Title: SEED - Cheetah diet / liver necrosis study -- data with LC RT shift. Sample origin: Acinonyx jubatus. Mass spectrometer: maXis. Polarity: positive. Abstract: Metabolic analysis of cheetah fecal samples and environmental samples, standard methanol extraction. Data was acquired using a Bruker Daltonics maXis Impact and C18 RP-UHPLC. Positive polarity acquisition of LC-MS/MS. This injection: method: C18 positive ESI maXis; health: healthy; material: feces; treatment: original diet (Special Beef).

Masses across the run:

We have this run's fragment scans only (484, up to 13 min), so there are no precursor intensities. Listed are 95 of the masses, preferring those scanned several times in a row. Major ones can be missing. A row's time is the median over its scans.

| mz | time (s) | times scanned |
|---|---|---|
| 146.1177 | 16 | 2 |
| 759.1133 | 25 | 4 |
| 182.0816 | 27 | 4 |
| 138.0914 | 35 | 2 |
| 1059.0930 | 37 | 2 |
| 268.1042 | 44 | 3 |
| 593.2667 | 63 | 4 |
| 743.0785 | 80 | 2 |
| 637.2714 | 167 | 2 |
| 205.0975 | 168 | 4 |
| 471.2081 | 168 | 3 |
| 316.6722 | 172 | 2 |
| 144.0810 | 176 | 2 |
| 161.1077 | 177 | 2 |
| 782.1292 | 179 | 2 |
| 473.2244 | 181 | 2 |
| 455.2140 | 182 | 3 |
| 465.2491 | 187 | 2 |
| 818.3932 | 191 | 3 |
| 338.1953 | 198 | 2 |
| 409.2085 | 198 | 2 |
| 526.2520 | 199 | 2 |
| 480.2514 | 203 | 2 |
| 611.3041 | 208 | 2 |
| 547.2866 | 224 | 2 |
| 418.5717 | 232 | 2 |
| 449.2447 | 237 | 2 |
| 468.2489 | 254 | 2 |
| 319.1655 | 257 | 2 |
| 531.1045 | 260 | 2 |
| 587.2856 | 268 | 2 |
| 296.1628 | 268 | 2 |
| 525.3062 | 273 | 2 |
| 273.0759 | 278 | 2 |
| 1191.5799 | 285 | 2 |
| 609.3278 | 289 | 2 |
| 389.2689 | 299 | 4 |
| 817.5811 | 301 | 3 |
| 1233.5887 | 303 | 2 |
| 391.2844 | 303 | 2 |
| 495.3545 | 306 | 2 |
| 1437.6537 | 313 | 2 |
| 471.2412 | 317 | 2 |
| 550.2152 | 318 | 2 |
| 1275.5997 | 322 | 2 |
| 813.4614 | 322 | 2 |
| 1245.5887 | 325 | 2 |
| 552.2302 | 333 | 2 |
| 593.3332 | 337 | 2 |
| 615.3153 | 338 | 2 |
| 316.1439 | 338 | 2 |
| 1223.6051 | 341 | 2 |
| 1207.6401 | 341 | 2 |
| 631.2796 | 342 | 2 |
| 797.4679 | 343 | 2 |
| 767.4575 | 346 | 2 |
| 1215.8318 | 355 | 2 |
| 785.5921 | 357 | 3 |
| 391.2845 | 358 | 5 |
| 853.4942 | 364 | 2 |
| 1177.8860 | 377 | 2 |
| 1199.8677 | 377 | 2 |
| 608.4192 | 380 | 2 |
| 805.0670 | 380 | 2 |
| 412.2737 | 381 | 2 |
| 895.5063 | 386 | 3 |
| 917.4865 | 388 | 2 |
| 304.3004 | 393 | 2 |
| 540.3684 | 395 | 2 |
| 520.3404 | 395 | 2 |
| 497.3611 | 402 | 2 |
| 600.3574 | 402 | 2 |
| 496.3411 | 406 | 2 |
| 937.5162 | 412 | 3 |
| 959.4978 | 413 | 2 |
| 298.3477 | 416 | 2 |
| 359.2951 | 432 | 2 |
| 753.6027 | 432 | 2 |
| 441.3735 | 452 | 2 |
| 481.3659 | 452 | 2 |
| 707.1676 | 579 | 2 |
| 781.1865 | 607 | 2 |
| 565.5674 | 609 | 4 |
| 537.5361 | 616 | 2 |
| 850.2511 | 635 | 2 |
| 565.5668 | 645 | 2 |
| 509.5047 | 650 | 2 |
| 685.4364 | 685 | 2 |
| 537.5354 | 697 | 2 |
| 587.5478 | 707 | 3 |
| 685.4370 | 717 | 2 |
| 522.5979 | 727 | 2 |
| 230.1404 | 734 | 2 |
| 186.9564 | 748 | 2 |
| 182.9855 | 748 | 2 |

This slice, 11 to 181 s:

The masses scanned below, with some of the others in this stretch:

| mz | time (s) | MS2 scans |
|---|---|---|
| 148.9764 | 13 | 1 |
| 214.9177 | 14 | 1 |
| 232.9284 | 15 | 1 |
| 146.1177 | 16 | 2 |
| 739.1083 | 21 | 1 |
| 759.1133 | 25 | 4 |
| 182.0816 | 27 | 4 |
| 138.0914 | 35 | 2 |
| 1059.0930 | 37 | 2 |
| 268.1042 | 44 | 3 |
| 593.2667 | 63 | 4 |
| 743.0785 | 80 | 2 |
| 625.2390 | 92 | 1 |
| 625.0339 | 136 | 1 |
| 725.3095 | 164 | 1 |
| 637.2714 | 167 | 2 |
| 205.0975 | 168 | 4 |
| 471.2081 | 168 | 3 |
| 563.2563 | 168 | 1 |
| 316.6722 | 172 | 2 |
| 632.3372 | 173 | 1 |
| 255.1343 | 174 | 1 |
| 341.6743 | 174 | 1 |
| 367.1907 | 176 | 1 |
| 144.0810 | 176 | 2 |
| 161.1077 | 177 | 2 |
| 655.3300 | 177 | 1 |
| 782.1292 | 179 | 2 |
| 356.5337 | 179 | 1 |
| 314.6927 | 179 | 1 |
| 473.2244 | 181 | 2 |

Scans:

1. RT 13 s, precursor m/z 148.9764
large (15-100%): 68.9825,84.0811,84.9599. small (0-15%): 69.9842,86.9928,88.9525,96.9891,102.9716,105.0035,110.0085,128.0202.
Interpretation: Neutral losses: CH2O2 + H2O to 84.9599.

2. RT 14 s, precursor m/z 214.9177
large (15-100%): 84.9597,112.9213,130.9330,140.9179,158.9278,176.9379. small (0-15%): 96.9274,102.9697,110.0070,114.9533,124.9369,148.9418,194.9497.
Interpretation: Reads as inorganic or metal-containing ion. (p = 0.80)

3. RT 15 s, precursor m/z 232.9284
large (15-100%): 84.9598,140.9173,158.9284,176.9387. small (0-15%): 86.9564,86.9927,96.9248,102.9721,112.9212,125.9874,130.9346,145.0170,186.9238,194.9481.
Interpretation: Reads as inorganic or metal-containing ion. (p = 0.80)

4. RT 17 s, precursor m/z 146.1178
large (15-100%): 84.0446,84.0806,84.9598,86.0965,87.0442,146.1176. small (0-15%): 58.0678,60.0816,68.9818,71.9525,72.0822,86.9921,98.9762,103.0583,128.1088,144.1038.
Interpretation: [M]+ of C7H16NO2; best candidate, uncertain: Acetylcholine, CC(=O)OCC[N+](C)(C)C. A better scan would help confirm this. (p = 0.53).
Structure candidates for C7H16NO2 [M]+, most likely first: Acetylcholine, CC(=O)OCC[N+](C)(C)C 0.53; Deoxycarnitine, C[N+](C)(C)CCCC(=O)O 0.09; not listed 0.38
Peaks: m/z 60.0816 C3H10N+; m/z 84.0446 C4H6NO+; m/z 84.0806 C5H10N+; m/z 86.0965 C5H12N+; m/z 87.0442 C4H7O2+; m/z 146.1176 C7H16NO2+ (precursor)

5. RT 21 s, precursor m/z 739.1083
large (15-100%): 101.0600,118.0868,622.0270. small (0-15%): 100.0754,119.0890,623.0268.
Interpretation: Fragments with one fitting formula: 118.0868 C5H12NO2+, 101.0600 C5H9O2+.

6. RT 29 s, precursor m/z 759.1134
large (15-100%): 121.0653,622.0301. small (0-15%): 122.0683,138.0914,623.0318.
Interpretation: Fragments with one fitting formula: 138.0914 C8H12NO+, 121.0653 C8H9O+.

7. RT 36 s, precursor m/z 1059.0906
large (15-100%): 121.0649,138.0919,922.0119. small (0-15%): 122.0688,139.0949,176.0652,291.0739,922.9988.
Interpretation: Fragments with one fitting formula: 138.0919 C8H12NO+, 121.0649 C8H9O+.

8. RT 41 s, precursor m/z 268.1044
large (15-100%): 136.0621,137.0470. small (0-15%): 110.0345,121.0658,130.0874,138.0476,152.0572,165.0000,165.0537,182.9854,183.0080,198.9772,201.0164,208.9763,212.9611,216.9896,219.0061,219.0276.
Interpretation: [M+H]+ of C10H13N5O4; best candidate, uncertain: Adenosine, Nc1ncnc2c1ncn2C1OC(CO)C(O)C1O. (p = 0.67). Likely class: Purine nucleosides. A better scan would help confirm this.
Structure candidates for C10H13N5O4 [M+H]+, most likely first: Adenosine, Nc1ncnc2c1ncn2C1OC(CO)C(O)C1O 0.67; not listed 0.33
Peaks: m/z 110.0345 C4H4N3O+; m/z 136.0621 C5H6N5+; m/z 137.0470 C7H7NO2+•; m/z 152.0572 C5H6N5O+

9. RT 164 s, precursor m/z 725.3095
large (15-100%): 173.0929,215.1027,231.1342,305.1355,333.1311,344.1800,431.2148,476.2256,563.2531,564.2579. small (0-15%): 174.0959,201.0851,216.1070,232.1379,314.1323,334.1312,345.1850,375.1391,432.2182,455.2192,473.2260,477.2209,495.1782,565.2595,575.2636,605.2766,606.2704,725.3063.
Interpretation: Ion formula probably C29H49N4O17+. (p = 0.71).
Peaks: m/z 173.0929 C7H13N2O3+; m/z 215.1027 C9H15N2O4+; m/z 231.1342 C10H19N2O4+; m/z 305.1355 C12H21N2O7+; m/z 333.1311 C13H21N2O8+; m/z 476.2256 C20H34N3O10+; m/z 477.2209 C19H33N4O10+; m/z 495.1782 C14H31N4O15+; m/z 563.2531 C22H43O16+; m/z 575.2636 C22H43N2O15+; m/z 605.2766 C23H45N2O16+; m/z 606.2704 C22H44N3O16+; m/z 725.3063 C29H49N4O17+ (precursor)

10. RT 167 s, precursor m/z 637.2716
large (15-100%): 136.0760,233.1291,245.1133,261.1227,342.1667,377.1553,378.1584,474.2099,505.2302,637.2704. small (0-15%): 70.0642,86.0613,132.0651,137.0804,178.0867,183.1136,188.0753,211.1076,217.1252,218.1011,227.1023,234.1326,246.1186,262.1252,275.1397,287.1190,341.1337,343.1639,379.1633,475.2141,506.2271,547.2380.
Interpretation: C29H41N4O12+; most likely C29H40N4O12 as [M+H]+. No structure assigned. (p = 0.75). Likely class: Carboxylic acids and derivatives.
Peaks: m/z 132.0651 C5H10NO3+; m/z 136.0760 C8H10NO+; m/z 178.0867 C10H12NO2+; m/z 183.1136 C9H15N2O2+; m/z 211.1076 C10H15N2O3+; m/z 227.1023 C10H15N2O4+; m/z 233.1291 C13H17N2O2+; m/z 245.1133 C10H17N2O5+; m/z 261.1227 C14H17N2O3+; m/z 275.1397 C15H19N2O3+; m/z 342.1667 C15H24N3O6+; m/z 343.1639 C19H23N2O4+; m/z 377.1553 C15H25N2O9+; m/z 474.2099 C20H32N3O10+; m/z 505.2302 C24H33N4O8+; m/z 506.2271 C28H32N3O6+; m/z 637.2704 C29H41N4O12+ (precursor)

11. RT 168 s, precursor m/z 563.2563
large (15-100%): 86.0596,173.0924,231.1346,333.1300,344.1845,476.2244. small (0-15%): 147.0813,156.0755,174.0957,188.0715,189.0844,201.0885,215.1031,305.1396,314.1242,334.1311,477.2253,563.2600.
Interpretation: Ion formula probably C23H39N4O12+. (p = 0.62). Likely class: Carboxylic acids and derivatives.
Peaks: m/z 86.0596 C4H8NO+; m/z 147.0813 C10H11O+; m/z 173.0924 C7H13N2O3+; m/z 188.0715 C11H10NO2+; m/z 215.1031 C9H15N2O4+; m/z 231.1346 C10H19N2O4+; m/z 314.1242 C14H20NO7+; m/z 333.1300 C13H21N2O8+; m/z 344.1845 C20H26NO4+; m/z 476.2244 C20H34N3O10+; m/z 563.2600 C23H39N4O12+ (precursor)

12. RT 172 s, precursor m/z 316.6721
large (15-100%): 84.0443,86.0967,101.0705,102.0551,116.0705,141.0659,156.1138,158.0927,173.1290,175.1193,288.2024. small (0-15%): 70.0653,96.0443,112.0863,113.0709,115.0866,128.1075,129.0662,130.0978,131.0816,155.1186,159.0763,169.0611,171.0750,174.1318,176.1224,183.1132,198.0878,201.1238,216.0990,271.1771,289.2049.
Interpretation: Fragments with one fitting formula: 116.0705 C5H10NO2+, 115.0866 C5H11N2O+, 113.0709 C5H9N2O+, 102.0551 C4H8NO2+, 101.0705 C4H9N2O+, 86.0967 C5H12N+, 84.0443 C4H6NO+, 70.0653 C4H8N+.

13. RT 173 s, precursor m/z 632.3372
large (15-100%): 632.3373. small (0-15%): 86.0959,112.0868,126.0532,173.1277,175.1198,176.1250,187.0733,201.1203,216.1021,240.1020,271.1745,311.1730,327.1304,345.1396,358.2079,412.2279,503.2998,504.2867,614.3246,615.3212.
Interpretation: Neutral losses: H2O to 614.3246. Fragments with one fitting formula: 112.0868 C5H10N3+, 86.0959 C5H12N+.

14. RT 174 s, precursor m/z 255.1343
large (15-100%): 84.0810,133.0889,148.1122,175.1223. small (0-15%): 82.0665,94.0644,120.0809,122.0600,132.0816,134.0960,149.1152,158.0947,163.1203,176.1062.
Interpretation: C12H19N2O4+; most likely C12H18N2O4 as [M+H]+. No structure assigned. (p = 0.89).
Peaks: m/z 84.0810 C5H10N+; m/z 94.0644 C6H8N+; m/z 120.0809 C8H10N+; m/z 122.0600 C7H8NO+; m/z 132.0816 C9H10N+; m/z 133.0889 C9H11N+•; m/z 134.0960 C9H12N+; m/z 148.1122 C10H14N+; m/z 175.1223 C11H15N2+; m/z 176.1062 C11H14NO+

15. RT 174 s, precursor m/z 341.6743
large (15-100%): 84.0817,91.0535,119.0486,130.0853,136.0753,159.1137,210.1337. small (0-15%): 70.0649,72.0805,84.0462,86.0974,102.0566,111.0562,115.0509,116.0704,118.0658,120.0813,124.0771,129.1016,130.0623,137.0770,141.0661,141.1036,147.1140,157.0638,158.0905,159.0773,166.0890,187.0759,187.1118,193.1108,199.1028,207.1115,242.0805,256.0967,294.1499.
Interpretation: Fragments with one fitting formula: 141.0661 C6H9N2O2+, 120.0813 C8H10N+, 118.0658 C8H8N+, 116.0704 C5H10NO2+, 111.0562 C5H7N2O+, 91.0535 C7H7+, 84.0817 C5H10N+, 72.0805 C4H10N+, 70.0649 C4H8N+.

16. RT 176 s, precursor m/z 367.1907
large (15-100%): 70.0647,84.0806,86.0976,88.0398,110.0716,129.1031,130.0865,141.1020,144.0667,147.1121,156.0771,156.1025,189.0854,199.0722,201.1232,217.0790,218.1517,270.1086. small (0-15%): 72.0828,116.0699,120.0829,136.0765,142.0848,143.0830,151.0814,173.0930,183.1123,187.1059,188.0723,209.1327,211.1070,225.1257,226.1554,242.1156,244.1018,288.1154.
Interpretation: Fragments with one fitting formula: 156.1025 C8H14NO2+, 147.1121 C6H15N2O2+, 136.0765 C8H10NO+, 130.0865 C6H12NO2+, 129.1031 C6H13N2O+, 116.0699 C5H10NO2+, 88.0398 C3H6NO2+, 84.0806 C5H10N+, 70.0647 C4H8N+.

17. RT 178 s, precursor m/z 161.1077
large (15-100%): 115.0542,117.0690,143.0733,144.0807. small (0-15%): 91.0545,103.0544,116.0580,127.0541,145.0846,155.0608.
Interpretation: [M+H]+ of C10H12N2, probably Tryptamine, NCCc1c[nH]c2ccccc12. (p = 0.83). Likely class: Indoles and derivatives.
Structure candidates for C10H12N2 [M+H]+, most likely first: Tryptamine, NCCc1c[nH]c2ccccc12 0.83; not listed 0.17
Peaks: m/z 91.0545 C7H7+; m/z 103.0544 C8H7+; m/z 115.0542 C9H7+; m/z 117.0690 C9H9+; m/z 143.0733 C10H9N+•; m/z 144.0807 C10H10N+

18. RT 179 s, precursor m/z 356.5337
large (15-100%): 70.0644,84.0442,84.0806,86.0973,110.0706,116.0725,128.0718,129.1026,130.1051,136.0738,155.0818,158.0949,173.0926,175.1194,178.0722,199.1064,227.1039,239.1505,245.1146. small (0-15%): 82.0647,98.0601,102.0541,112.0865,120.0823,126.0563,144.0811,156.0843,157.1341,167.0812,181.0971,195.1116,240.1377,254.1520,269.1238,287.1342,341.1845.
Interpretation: Fragments with one fitting formula: 155.0818 C7H11N2O2+, 144.0811 C10H10N+, 129.1026 C6H13N2O+, 112.0865 C5H10N3+, 110.0706 C5H8N3+, 98.0601 C5H8NO+, 86.0973 C5H12N+, 84.0806 C5H10N+, 84.0442 C4H6NO+, 82.0647 C5H8N+, 70.0644 C4H8N+.

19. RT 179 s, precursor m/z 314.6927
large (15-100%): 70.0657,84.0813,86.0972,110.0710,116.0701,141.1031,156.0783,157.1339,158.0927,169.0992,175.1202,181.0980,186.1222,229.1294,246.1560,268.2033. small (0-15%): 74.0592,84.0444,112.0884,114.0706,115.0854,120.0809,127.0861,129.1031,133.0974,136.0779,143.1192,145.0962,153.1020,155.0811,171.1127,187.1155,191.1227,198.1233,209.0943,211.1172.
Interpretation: Fragments with one fitting formula: 110.0710 C5H8N3+, 86.0972 C5H12N+, 84.0813 C5H10N+, 84.0444 C4H6NO+, 70.0657 C4H8N+.

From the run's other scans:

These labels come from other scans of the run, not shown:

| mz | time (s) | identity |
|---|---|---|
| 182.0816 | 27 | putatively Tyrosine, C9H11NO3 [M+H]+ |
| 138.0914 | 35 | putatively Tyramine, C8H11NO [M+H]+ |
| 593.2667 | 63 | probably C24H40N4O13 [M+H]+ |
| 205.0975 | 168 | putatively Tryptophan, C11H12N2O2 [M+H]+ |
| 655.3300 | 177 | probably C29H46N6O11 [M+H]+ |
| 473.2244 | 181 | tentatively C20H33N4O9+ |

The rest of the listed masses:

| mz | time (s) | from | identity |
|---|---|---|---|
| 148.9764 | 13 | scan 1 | not assigned |
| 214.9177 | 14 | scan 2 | probably an inorganic or metal-containing ion |
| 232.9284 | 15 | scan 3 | probably an inorganic or metal-containing ion |
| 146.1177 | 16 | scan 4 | tentatively Acetylcholine, C7H16NO2 [M]+ |
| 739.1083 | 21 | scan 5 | not assigned |
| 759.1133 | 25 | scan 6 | not assigned |
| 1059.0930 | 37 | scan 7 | not assigned |
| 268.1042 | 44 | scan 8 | tentatively Adenosine, C10H13N5O4 [M+H]+ |
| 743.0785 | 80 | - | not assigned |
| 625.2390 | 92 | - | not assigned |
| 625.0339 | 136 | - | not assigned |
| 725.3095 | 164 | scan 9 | tentatively C29H49N4O17+ |
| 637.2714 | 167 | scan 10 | probably C29H40N4O12 [M+H]+ |
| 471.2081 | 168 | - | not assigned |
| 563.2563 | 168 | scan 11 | tentatively C23H39N4O12+ |
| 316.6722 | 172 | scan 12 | not assigned |
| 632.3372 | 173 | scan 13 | not assigned |
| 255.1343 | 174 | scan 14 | probably C12H18N2O4 [M+H]+ |
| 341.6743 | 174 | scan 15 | not assigned |
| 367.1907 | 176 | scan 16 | not assigned |
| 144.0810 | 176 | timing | probably [M+H-NH3]+ of the molecule that gives 161.1077 (likely Tryptamine) |
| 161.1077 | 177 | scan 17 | likely Tryptamine, C10H12N2 [M+H]+ |
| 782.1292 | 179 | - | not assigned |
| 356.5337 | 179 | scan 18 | not assigned |
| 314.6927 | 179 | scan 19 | not assigned |

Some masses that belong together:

- At 177 s, 2 masses probably come from one molecule, likely Tryptamine (C10H12N2): 161.1077 [M+H]+ and 144.0810 [M+H-NH3]+.